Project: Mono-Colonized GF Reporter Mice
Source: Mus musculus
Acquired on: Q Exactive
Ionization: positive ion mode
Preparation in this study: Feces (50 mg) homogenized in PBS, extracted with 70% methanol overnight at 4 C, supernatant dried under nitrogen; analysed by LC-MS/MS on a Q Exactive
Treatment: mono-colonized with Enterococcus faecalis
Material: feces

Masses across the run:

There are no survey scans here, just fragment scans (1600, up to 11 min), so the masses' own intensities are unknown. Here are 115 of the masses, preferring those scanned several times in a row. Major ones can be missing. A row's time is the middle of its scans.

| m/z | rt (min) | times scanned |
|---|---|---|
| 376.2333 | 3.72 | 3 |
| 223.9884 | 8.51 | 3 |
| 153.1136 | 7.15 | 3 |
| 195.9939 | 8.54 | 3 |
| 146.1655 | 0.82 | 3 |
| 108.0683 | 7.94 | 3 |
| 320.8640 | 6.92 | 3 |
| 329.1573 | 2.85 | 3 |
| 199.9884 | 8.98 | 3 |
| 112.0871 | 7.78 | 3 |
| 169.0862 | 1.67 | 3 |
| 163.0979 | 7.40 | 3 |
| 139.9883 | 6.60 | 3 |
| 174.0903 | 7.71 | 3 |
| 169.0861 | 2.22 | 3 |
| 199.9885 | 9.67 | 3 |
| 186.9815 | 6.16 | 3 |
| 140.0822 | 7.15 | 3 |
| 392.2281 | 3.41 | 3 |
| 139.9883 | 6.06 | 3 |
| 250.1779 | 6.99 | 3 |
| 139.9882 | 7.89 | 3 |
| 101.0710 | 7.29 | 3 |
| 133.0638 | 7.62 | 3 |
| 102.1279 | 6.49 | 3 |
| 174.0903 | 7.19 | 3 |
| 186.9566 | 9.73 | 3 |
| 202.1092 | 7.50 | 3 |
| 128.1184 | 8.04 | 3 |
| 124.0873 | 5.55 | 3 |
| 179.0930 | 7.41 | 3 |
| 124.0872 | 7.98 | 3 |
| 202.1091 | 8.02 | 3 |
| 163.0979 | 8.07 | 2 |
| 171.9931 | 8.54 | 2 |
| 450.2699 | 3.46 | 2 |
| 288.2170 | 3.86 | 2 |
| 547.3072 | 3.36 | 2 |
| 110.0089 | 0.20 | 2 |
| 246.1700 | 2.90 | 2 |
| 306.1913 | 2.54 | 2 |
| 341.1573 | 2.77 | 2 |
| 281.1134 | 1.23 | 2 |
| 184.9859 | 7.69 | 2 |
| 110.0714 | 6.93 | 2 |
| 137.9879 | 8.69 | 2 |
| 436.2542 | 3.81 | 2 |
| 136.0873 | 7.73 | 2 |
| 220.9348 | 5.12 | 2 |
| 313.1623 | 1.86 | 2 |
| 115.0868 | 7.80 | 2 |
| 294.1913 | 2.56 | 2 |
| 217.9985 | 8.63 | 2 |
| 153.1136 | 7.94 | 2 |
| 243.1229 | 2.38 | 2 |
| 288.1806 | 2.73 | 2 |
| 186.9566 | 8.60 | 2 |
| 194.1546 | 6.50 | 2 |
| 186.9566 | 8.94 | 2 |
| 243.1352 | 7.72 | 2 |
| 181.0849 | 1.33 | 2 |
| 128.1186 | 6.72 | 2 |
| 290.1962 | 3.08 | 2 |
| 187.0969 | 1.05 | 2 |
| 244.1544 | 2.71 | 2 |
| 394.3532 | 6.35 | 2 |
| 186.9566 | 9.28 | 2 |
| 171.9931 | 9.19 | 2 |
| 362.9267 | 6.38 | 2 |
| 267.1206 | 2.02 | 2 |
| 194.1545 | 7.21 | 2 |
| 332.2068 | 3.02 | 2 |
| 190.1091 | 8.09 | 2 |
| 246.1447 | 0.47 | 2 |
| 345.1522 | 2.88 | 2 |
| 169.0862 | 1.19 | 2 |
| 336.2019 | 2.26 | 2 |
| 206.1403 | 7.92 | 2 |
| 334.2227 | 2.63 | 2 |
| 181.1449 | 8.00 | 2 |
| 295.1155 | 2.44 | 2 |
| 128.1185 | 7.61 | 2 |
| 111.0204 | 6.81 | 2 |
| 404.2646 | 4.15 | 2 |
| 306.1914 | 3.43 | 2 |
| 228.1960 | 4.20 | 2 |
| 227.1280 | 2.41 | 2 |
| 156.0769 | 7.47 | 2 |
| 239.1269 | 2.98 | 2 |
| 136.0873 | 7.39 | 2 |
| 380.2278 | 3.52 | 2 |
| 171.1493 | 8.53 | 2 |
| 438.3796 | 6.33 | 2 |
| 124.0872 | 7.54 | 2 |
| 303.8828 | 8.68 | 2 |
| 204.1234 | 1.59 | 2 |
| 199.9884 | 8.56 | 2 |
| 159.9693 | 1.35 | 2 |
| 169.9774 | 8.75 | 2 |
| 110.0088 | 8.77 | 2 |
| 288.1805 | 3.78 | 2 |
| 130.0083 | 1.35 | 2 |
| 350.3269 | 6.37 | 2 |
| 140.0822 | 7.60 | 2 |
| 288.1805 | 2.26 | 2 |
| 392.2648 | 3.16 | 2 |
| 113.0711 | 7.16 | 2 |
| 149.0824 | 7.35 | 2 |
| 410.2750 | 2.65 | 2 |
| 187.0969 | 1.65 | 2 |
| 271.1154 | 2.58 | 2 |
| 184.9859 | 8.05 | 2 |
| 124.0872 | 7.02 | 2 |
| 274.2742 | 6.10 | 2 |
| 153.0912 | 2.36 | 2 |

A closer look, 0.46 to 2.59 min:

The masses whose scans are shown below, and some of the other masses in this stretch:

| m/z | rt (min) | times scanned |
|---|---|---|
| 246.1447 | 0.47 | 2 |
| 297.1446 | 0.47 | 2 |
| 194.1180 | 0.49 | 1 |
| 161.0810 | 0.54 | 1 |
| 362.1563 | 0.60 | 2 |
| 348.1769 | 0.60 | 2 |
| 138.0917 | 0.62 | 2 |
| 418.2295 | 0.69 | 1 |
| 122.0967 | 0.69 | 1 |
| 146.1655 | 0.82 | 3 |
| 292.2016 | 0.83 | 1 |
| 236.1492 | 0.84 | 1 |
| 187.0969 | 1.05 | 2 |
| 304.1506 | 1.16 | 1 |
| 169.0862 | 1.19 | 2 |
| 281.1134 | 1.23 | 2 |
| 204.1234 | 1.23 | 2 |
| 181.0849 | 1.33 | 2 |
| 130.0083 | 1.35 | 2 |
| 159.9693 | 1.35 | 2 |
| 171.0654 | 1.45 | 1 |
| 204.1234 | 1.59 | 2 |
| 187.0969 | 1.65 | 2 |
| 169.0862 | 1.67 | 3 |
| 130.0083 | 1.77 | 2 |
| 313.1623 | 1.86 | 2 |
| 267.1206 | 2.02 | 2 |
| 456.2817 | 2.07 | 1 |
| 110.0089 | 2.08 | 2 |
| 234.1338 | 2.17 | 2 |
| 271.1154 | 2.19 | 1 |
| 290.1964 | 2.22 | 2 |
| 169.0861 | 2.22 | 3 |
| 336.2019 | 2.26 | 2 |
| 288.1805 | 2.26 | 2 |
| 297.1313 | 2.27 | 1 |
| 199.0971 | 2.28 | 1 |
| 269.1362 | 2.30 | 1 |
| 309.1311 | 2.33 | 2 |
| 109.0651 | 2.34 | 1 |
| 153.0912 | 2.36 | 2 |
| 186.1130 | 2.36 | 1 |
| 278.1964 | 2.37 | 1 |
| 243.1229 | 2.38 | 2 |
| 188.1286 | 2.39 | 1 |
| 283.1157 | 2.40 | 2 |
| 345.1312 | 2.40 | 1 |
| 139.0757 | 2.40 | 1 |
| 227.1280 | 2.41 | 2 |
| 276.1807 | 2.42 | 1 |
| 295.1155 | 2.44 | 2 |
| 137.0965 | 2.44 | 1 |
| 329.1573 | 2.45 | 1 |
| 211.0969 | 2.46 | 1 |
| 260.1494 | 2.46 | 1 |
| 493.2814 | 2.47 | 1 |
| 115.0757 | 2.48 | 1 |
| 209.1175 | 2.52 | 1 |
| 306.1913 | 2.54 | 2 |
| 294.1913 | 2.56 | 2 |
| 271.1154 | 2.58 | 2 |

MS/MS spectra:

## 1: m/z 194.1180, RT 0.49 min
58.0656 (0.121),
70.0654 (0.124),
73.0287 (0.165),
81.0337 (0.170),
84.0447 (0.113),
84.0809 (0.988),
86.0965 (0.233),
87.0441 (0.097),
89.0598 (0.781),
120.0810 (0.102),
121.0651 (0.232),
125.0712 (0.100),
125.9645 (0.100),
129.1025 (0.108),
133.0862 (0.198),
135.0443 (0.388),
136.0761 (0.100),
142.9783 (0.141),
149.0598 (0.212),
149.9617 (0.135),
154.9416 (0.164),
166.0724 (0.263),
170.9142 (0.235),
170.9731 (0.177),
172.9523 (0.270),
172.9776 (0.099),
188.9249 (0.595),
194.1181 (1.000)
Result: The ion is C11H16NO2+.
Peak formulas, by exact mass: 58.0656 = C3H8N+; 70.0654 = C4H8N+; 73.0287 = C3H5O2+; 81.0337 = C5H5O+; 84.0447 = C4H6NO+; 84.0809 = C5H10N+; 86.0965 = C5H12N+; 87.0441 = C4H7O2+; 120.0810 = C8H10N+; 121.0651 = C8H9O+; 135.0443 = C8H7O2+; 136.0761 = C8H10NO+; 149.0598 = C9H9O2+; 194.1181 = C11H16NO2+ (precursor)

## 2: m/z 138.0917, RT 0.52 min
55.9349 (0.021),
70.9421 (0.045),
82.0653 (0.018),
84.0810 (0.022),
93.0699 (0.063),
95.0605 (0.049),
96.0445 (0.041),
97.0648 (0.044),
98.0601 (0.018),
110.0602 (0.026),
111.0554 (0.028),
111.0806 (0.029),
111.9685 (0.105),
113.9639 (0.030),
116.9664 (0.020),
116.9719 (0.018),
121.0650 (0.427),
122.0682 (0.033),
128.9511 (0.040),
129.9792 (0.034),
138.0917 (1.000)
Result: The ion is C8H12NO+.
Peak formulas, by exact mass: 82.0653 = C5H8N+; 84.0810 = C5H10N+; 93.0699 = C7H9+; 96.0445 = C5H6NO+; 97.0648 = C6H9O+; 98.0601 = C5H8NO+; 110.0602 = C6H8NO+; 111.0806 = C7H11O+; 121.0650 = C8H9O+; 138.0917 = C8H12NO+ (precursor)

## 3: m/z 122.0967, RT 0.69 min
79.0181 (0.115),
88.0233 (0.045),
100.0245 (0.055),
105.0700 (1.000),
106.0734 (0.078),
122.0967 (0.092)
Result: The ion is C8H12N+. Class: Benzene and substituted derivatives.
Peak formulas, by exact mass: 105.0700 = C8H9+; 122.0967 = C8H12N+ (precursor)

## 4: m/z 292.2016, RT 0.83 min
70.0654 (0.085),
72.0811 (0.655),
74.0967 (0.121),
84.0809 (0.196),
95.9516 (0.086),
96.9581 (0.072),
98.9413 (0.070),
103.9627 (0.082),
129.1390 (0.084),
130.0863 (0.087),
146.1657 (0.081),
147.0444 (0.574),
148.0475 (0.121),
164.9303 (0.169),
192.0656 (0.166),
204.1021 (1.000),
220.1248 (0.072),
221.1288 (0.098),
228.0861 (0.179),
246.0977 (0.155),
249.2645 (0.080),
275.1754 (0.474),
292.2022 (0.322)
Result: The ion is C16H26N3O2+.
Peak formulas, by exact mass: 70.0654 = C4H8N+; 72.0811 = C4H10N+; 74.0967 = C4H12N+; 84.0809 = C5H10N+; 129.1390 = C7H17N2+; 130.0863 = C6H12NO2+; 146.1657 = C7H20N3+; 147.0444 = C9H7O2+; 204.1021 = C12H14NO2+; 221.1288 = C12H17N2O2+; 275.1754 = C16H23N2O2+; 292.2022 = C16H26N3O2+ (precursor)

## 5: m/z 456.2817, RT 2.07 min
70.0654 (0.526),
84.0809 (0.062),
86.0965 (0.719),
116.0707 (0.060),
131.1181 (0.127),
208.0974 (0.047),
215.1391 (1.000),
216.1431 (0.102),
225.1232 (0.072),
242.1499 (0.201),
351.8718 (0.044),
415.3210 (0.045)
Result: Ion C21H38N5O6+, likely [M+H]+ of C21H37N5O6; structure open. Class: Polypeptides.
Peak formulas, by exact mass: 70.0654 = C4H8N+; 84.0809 = C5H10N+; 86.0965 = C5H12N+; 116.0707 = C5H10NO2+; 131.1181 = C6H15N2O+; 208.0974 = C11H14NO3+; 215.1391 = C10H19N2O3+; 225.1232 = C11H17N2O3+; 242.1499 = C11H20N3O3+
Candidates for C21H37N5O6 [M+H]+, with the chance of each: CCC(C)C(N)C(=O)NC(CCC(N)=O)C(=O)N1CCCC1C(=O)NC(C(=O)O)C(C)C (in silico) (18%); other (82%)

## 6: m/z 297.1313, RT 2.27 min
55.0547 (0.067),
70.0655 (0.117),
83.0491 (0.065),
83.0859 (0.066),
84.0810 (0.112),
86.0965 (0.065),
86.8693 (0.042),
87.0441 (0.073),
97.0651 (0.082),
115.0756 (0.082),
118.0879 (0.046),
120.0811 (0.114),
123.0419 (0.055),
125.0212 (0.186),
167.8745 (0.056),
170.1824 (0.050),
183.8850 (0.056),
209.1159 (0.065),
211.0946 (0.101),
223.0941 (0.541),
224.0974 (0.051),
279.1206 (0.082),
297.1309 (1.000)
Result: Losses from the precursor: H2O to 279.1206. Fragments with one fitting formula: 120.0811 C8H10N+, 115.0756 C6H11O2+, 97.0651 C6H9O+, 87.0441 C4H7O2+, 86.0965 C5H12N+, 84.0810 C5H10N+, 83.0859 C6H11+, 70.0655 C4H8N+, 55.0547 C4H7+. Possible markers: 120.0811 (phenylalanine immonium), 84.0810 (lysine or pipecolate immonium), 70.0655 (proline immonium).

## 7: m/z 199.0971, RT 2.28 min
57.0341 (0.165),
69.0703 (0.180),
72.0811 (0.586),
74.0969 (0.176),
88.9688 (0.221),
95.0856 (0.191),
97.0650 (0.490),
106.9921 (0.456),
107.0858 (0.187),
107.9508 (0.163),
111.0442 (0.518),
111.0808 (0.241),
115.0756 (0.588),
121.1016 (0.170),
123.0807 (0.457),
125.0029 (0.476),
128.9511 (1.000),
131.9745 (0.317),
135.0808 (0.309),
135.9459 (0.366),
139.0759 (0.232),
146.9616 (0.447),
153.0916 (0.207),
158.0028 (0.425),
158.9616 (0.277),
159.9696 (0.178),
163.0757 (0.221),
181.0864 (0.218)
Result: The ion is C10H15O4+. This scan alone may not settle the call. Some main peaks are unassigned, so the spectrum may be mixed.

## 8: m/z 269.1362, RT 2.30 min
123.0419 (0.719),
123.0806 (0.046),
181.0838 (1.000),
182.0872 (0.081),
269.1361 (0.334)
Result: Best ion formula, uncertain: C12H22NaO5+.
Peak formulas, by exact mass: 123.0419 = C5H8NaO2+; 123.0806 = C8H11O+; 181.0838 = C8H14NaO3+; 269.1361 = C12H22NaO5+ (precursor)

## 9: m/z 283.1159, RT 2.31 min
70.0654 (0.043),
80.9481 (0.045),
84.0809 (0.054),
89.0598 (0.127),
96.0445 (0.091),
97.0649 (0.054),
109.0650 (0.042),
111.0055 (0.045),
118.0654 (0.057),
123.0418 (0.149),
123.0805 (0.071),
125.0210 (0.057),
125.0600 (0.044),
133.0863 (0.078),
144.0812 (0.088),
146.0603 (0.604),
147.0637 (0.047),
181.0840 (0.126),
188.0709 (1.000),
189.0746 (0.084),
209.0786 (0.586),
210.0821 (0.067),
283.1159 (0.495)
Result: Ion C12H20NaO6+, likely [M+Na]+ of C12H20O6; structure open. Some main peaks are unassigned, so the spectrum may be mixed.

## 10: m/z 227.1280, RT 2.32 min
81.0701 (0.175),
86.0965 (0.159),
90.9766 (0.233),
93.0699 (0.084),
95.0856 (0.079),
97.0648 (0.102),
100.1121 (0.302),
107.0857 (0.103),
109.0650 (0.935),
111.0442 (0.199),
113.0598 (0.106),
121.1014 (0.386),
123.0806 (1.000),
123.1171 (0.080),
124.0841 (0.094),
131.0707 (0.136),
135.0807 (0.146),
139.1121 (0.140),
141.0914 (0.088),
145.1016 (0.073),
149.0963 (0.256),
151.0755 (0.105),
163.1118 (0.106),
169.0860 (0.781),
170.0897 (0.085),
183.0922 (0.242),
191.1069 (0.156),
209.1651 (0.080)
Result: Losses from the precursor: 2 H2O to 191.1069, CH2O2 + H2O to 163.1118, C6H10O4 to 81.0701. Fragments with one fitting formula: 141.0914 C8H13O2+, 139.1121 C9H15O+, 135.0807 C9H11O+, 131.0707 C6H11O3+, 123.1171 C9H15+, 123.0806 C8H11O+, 121.1014 C9H13+, 111.0442 C6H7O2+, 109.0650 C7H9O+, 107.0857 C8H11+, 95.0856 C7H11+, 93.0699 C7H9+, 86.0965 C5H12N+, 81.0701 C6H9+. Possible markers: 86.0965 (leucine or isoleucine immonium).

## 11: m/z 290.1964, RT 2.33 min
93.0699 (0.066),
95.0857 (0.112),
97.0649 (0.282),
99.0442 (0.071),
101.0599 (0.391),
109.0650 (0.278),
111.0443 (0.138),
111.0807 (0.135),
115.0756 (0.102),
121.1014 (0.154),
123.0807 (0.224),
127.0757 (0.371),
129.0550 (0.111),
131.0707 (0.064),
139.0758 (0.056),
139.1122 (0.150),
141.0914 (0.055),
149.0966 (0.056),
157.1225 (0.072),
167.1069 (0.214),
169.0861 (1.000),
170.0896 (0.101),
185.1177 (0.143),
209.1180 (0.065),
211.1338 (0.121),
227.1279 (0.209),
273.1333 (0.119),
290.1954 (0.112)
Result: Best ion formula, uncertain: C14H28NO5+.
Peak formulas, by exact mass: 93.0699 = C7H9+; 95.0857 = C7H11+; 97.0649 = C6H9O+; 99.0442 = C5H7O2+; 101.0599 = C5H9O2+; 109.0650 = C7H9O+; 111.0443 = C6H7O2+; 111.0807 = C7H11O+; 115.0756 = C6H11O2+; 121.1014 = C9H13+; 123.0807 = C8H11O+; 127.0757 = C7H11O2+; 129.0550 = C6H9O3+; 131.0707 = C6H11O3+; 139.0758 = C8H11O2+; 139.1122 = C9H15O+; 141.0914 = C8H13O2+; 149.0966 = C10H13O+; 157.1225 = C9H17O2+; 185.1177 = C10H17O3+; 209.1180 = C12H17O3+; 211.1338 = C12H19O3+; 227.1279 = C12H19O4+; 290.1954 = C14H28NO5+ (precursor)

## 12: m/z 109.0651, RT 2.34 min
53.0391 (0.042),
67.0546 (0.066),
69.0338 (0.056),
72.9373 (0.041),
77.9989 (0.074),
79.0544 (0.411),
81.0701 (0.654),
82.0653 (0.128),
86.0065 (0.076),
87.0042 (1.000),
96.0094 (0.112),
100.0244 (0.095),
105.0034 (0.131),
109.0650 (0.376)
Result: The ion is C7H9O+. This scan alone may not settle the call.

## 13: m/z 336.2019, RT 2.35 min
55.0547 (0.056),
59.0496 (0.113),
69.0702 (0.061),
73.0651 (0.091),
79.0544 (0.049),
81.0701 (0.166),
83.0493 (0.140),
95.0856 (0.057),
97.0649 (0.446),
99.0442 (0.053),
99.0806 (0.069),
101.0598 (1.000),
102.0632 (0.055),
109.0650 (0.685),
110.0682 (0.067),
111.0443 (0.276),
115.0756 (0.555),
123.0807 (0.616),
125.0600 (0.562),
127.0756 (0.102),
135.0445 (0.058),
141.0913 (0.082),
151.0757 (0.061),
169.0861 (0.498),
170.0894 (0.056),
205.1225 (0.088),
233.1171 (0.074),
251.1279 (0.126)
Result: Ion C15H30NO7+, likely [M+NH4]+ of C15H26O7; structure open.
Peak formulas, by exact mass: 55.0547 = C4H7+; 59.0496 = C3H7O+; 69.0702 = C5H9+; 73.0651 = C4H9O+; 79.0544 = C6H7+; 81.0701 = C6H9+; 83.0493 = C5H7O+; 95.0856 = C7H11+; 97.0649 = C6H9O+; 99.0442 = C5H7O2+; 99.0806 = C6H11O+; 101.0598 = C5H9O2+; 109.0650 = C7H9O+; 111.0443 = C6H7O2+; 115.0756 = C6H11O2+; 123.0807 = C8H11O+; 125.0600 = C7H9O2+; 127.0756 = C7H11O2+; 135.0445 = C8H7O2+; 141.0913 = C8H13O2+; 151.0757 = C9H11O2+; 169.0861 = C9H13O3+; 205.1225 = C13H17O2+; 233.1171 = C14H17O3+; 251.1279 = C14H19O4+

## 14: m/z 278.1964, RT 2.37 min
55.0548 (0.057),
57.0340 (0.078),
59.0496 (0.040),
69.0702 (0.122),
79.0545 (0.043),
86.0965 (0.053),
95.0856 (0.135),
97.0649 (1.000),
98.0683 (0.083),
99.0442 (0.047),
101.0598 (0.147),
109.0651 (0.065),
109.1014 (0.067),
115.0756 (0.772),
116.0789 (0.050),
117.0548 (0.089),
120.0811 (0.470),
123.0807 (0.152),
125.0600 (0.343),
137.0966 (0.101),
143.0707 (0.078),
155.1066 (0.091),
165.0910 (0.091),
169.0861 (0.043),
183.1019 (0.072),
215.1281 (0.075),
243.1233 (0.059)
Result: Best ion formula, uncertain: C13H28NO5+.
Peak formulas, by exact mass: 55.0548 = C4H7+; 57.0340 = C3H5O+; 59.0496 = C3H7O+; 69.0702 = C5H9+; 79.0545 = C6H7+; 95.0856 = C7H11+; 97.0649 = C6H9O+; 99.0442 = C5H7O2+; 101.0598 = C5H9O2+; 109.0651 = C7H9O+; 109.1014 = C8H13+; 115.0756 = C6H11O2+; 117.0548 = C5H9O3+; 123.0807 = C8H11O+; 125.0600 = C7H9O2+; 137.0966 = C9H13O+; 143.0707 = C7H11O3+; 165.0910 = C10H13O2+; 183.1019 = C10H15O3+; 215.1281 = C11H19O4+

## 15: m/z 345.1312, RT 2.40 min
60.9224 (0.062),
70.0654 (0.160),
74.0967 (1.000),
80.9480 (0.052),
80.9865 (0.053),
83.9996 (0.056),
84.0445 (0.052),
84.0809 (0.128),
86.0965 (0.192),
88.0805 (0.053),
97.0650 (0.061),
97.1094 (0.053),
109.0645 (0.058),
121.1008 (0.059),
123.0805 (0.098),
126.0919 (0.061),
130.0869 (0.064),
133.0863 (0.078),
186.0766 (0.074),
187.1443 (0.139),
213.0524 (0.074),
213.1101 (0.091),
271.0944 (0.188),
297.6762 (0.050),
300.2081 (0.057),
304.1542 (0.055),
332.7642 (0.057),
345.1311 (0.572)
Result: Fragments with one fitting formula: 133.0863 C6H13O3+, 130.0869 C6H12NO2+, 126.0919 C7H12NO+, 121.1008 C9H13+, 97.0650 C6H9O+, 86.0965 C5H12N+, 84.0809 C5H10N+, 84.0445 C4H6NO+, 74.0967 C4H12N+, 70.0654 C4H8N+. Possible markers: 86.0965 (leucine or isoleucine immonium), 70.0654 (proline immonium).

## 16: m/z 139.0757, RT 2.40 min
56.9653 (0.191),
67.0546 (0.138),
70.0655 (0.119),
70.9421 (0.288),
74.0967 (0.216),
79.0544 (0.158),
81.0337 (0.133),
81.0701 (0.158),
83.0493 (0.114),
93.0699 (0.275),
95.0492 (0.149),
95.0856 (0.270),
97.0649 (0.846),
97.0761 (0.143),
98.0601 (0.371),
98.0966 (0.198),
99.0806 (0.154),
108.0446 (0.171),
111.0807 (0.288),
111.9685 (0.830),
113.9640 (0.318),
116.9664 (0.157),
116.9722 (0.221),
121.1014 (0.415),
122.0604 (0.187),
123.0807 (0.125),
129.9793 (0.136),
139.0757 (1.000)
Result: Losses from the precursor: CO to 111.0807, C2H2O to 97.0649, CO2 to 95.0856, CH2O2 to 93.0699. Fragments with one fitting formula: 123.0807 C8H11O+, 111.0807 C7H11O+, 97.0761 C5H9N2+, 95.0856 C7H11+, 93.0699 C7H9+, 83.0493 C5H7O+, 81.0701 C6H9+, 81.0337 C5H5O+, 79.0544 C6H7+, 74.0967 C4H12N+, 70.0655 C4H8N+, 67.0546 C5H7+.

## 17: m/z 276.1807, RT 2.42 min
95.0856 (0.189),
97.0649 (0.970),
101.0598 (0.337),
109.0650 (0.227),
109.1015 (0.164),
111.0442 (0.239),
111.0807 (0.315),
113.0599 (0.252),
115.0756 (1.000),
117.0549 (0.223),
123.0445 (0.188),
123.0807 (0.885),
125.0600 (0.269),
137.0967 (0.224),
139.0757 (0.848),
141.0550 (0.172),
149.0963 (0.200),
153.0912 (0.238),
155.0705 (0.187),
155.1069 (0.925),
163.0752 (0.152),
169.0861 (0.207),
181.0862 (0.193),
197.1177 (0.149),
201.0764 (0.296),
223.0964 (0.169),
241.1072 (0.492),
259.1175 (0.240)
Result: Ion C13H26NO5+, likely [M+NH4]+ of C13H22O5; structure open.
Peak formulas, by exact mass: 95.0856 = C7H11+; 97.0649 = C6H9O+; 101.0598 = C5H9O2+; 109.0650 = C7H9O+; 109.1015 = C8H13+; 111.0442 = C6H7O2+; 111.0807 = C7H11O+; 113.0599 = C6H9O2+; 115.0756 = C6H11O2+; 117.0549 = C5H9O3+; 123.0445 = C7H7O2+; 123.0807 = C8H11O+; 125.0600 = C7H9O2+; 137.0967 = C9H13O+; 139.0757 = C8H11O2+; 141.0550 = C7H9O3+; 149.0963 = C10H13O+; 155.1069 = C9H15O2+; 163.0752 = C10H11O2+; 181.0862 = C10H13O3+; 197.1177 = C11H17O3+

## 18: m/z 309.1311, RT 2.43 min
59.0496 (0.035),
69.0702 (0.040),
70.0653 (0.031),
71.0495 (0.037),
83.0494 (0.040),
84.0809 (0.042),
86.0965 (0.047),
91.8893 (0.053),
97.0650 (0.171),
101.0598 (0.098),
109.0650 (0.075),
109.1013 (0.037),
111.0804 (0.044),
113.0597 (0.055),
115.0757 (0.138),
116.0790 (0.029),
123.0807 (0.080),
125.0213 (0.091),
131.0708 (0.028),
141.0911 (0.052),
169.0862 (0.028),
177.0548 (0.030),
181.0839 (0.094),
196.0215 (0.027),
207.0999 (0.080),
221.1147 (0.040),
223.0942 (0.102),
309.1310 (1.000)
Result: Fragments with one fitting formula: 131.0708 C6H11O3+, 123.0807 C8H11O+, 115.0757 C6H11O2+, 109.1013 C8H13+, 109.0650 C7H9O+, 97.0650 C6H9O+, 86.0965 C5H12N+, 84.0809 C5H10N+, 83.0494 C5H7O+, 71.0495 C4H7O+, 70.0653 C4H8N+, 69.0702 C5H9+, 59.0496 C3H7O+. Possible markers: 86.0965 (leucine or isoleucine immonium), 84.0809 (lysine or pipecolate immonium), 70.0653 (proline immonium).

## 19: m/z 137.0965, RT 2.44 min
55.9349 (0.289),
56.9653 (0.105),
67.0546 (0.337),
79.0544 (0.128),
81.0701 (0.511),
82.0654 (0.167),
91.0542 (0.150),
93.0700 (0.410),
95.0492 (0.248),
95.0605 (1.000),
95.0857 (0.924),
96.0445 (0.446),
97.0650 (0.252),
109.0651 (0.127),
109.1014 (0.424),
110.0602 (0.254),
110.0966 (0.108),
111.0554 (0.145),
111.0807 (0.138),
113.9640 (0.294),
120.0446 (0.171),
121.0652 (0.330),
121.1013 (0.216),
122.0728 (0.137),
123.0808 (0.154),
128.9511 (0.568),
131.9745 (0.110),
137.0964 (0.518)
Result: The ion is C9H13O+.

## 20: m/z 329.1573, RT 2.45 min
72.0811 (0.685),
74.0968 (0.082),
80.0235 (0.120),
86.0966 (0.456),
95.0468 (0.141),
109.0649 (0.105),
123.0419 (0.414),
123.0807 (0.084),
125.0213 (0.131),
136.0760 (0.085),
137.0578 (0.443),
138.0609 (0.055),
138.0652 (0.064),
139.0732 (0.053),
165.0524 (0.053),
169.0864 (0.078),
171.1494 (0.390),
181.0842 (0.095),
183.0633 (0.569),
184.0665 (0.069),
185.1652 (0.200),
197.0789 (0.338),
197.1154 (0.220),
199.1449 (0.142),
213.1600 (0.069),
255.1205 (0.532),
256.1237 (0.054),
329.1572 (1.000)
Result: Losses from the precursor: C5H8O4 to 197.1154. Fragments with one fitting formula: 136.0760 C8H10NO+, 123.0807 C8H11O+, 86.0966 C5H12N+, 74.0968 C4H12N+, 72.0811 C4H10N+. Possible markers: 86.0966 (leucine or isoleucine immonium).

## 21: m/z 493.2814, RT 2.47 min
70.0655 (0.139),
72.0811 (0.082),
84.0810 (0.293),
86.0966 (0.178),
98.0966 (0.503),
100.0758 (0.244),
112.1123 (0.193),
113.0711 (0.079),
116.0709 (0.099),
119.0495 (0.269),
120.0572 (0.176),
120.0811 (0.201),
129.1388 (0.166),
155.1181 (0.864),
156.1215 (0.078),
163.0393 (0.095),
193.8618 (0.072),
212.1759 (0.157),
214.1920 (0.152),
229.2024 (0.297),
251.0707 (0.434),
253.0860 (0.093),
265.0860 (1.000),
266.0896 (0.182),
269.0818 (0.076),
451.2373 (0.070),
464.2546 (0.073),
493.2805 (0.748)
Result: Tentatively O=C1C2c3cc(ccc3OC2c2ccc(O)cc2)C2CC(O)=NCCCN1CCCCNCCCN2 or a related isomer (C28H36N4O4, [M+H]+). Class: 2-arylbenzofuran flavonoids.
Peak formulas, by exact mass: 70.0655 = C4H8N+; 72.0811 = C4H10N+; 84.0810 = C5H10N+; 86.0966 = C5H12N+; 98.0966 = C6H12N+; 100.0758 = C5H10NO+; 112.1123 = C7H14N+; 113.0711 = C5H9N2O+; 116.0709 = C5H10NO2+; 119.0495 = C8H7O+; 120.0572 = C8H8O+•; 120.0811 = C8H10N+; 129.1388 = C7H17N2+; 155.1181 = C8H15N2O+; 163.0393 = C9H7O3+; 212.1759 = C11H22N3O+; 214.1920 = C11H24N3O+; 229.2024 = C11H25N4O+; 251.0707 = C16H11O3+; 253.0860 = C16H13O3+; 265.0860 = C17H13O3+; 464.2546 = C27H34N3O4+; 493.2805 = C28H37N4O4+ (precursor)
Candidates for C28H36N4O4 [M+H]+, with the chance of each: O=C1C2c3cc(ccc3OC2c2ccc(O)cc2)C2CC(O)=NCCCN1CCCCNCCCN2 (37%); O=C1CC2NCCCCNCCCN(CCCN1)C(=O)C1c3cc2ccc3OC1c1ccc(O)cc1 (8%); O=C1CC2NCCCNCCCCN(CCCN1)C(=O)C=Cc1ccc(O)c(c1)Oc1ccc2cc1 (8%); O=C1CC2NCCCNCCCCN(CCCN1)C(=O)C1c3c(cccc32)OC1c1ccc(O)cc1 (6%); other (41%)

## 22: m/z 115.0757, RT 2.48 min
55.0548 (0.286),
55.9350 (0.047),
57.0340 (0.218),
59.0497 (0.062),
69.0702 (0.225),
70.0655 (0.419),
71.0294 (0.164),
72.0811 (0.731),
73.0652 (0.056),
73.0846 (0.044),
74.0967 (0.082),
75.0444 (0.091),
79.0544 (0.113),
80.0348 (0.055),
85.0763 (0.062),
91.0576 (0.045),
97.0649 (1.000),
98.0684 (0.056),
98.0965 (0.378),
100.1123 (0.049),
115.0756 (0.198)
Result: Losses from the precursor: H2O to 97.0649, 2 H2O to 79.0544, CH2O2 to 69.0702, C2H4O2 to 55.0548. Fragments with one fitting formula: 85.0763 C4H9N2+, 75.0444 C3H7O2+, 73.0652 C4H9O+, 70.0655 C4H8N+, 69.0702 C5H9+, 59.0497 C3H7O+, 57.0340 C3H5O+, 55.0548 C4H7+. Possible markers: 70.0655 (proline immonium).

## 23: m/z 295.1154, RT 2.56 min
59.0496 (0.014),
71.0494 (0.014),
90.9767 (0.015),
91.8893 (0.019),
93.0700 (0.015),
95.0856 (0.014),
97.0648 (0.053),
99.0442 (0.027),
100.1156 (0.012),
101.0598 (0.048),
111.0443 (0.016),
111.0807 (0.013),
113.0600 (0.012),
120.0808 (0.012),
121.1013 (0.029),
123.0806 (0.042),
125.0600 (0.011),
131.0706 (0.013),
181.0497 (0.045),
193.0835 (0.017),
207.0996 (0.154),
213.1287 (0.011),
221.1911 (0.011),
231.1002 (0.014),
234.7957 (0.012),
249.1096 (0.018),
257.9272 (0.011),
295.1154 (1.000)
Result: Best ion formula, uncertain: C13H20NaO6+.
Peak formulas, by exact mass: 59.0496 = C3H7O+; 71.0494 = C4H7O+; 93.0700 = C7H9+; 95.0856 = C7H11+; 97.0648 = C6H9O+; 99.0442 = C5H7O2+; 101.0598 = C5H9O2+; 111.0443 = C6H7O2+; 111.0807 = C7H11O+; 113.0600 = C6H9O2+; 121.1013 = C9H13+; 123.0806 = C8H11O+; 125.0600 = C7H9O2+; 131.0706 = C6H11O3+; 181.0497 = C9H9O4+; 193.0835 = C9H14NaO3+; 207.0996 = C10H16NaO3+; 231.1002 = C12H16NaO3+; 249.1096 = C12H18NaO4+; 295.1154 = C13H20NaO6+ (precursor)

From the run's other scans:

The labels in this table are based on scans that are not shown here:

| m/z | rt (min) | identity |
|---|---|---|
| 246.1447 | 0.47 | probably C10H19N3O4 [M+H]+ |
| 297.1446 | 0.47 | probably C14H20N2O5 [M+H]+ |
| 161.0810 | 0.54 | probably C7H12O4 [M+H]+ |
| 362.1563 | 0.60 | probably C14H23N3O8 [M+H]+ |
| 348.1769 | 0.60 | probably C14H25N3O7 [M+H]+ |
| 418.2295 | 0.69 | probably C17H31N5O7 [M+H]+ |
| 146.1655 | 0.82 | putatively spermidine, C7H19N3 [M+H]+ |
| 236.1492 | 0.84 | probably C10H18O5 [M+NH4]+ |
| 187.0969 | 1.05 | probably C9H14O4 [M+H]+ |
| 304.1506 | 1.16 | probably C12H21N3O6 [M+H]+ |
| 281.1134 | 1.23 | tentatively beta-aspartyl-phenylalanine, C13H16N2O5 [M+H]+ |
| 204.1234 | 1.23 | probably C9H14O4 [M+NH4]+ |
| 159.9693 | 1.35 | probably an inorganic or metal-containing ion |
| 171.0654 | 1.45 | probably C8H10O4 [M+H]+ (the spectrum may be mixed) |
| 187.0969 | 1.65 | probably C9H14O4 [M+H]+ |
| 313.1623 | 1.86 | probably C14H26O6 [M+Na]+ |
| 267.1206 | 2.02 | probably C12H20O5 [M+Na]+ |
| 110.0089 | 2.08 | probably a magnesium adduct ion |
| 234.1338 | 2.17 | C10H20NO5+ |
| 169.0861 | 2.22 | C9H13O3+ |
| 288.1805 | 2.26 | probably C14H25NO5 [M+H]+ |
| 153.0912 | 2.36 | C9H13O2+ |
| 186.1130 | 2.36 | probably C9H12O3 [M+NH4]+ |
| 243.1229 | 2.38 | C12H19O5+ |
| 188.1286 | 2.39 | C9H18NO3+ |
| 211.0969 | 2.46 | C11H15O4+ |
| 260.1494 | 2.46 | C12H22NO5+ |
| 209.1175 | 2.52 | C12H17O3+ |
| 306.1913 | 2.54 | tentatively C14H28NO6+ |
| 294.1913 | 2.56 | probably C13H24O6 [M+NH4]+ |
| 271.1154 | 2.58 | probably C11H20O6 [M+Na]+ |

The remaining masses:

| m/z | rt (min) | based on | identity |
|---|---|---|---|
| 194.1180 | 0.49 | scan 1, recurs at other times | C11H16NO2+ (perhaps background, or a peak's tail) |
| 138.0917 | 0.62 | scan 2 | C8H12NO+ |
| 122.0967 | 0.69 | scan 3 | C8H12N+ |
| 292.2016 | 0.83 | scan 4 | C16H26N3O2+ |
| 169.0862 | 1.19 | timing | probably [M+H-H2O]+ of the molecule that gives 204.1234 (C9H14O4) |
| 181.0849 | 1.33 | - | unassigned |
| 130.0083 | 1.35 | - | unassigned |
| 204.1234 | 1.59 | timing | probably [M+NH4]+ of the molecule that gives 187.0969 (C9H14O4) |
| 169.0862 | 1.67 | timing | probably [M+H-H2O]+ of the molecule that gives 187.0969 (C9H14O4) |
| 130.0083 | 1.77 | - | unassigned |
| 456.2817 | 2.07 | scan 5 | probably C21H37N5O6 [M+H]+ |
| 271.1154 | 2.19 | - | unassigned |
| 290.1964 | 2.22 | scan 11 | tentatively C14H28NO5+ |
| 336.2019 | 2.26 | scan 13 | probably C15H26O7 [M+NH4]+ |
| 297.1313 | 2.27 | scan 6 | unassigned |
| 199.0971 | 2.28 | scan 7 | probably C10H15O4+ (the spectrum may be mixed) |
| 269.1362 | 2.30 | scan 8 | tentatively C12H22NaO5+ |
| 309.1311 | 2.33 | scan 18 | unassigned |
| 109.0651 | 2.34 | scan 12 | probably C7H9O+ |
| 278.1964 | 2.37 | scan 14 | tentatively C13H28NO5+ |
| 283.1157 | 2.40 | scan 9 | probably C12H20O6 [M+Na]+ (the spectrum may be mixed) |
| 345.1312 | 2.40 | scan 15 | unassigned |
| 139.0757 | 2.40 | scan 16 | unassigned |
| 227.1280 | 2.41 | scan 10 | unassigned |
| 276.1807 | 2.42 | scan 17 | probably C13H22O5 [M+NH4]+, in a PEG-type series, so probably a contaminant |
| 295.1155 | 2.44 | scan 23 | tentatively C13H20NaO6+ |
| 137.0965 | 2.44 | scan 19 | probably C9H13O+ |
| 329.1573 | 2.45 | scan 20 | unassigned |
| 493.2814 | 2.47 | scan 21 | tentatively O=C1C2c3cc(ccc3OC2c2ccc(O)cc2)C2CC(O)=NCCCN1CCCCNCCCN2 or an isomer, C28H36N4O4 [M+H]+ |
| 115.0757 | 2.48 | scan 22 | unassigned |

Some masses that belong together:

- At 1.23 min, 2 masses probably come from one molecule, C9H14O4: 204.1234 [M+NH4]+ and 169.0862 [M+H-H2O]+.
- At 1.65 min, 3 masses probably come from one molecule, C9H14O4: 187.0969 [M+H]+, 204.1234 [M+NH4]+ and 169.0862 [M+H-H2O]+.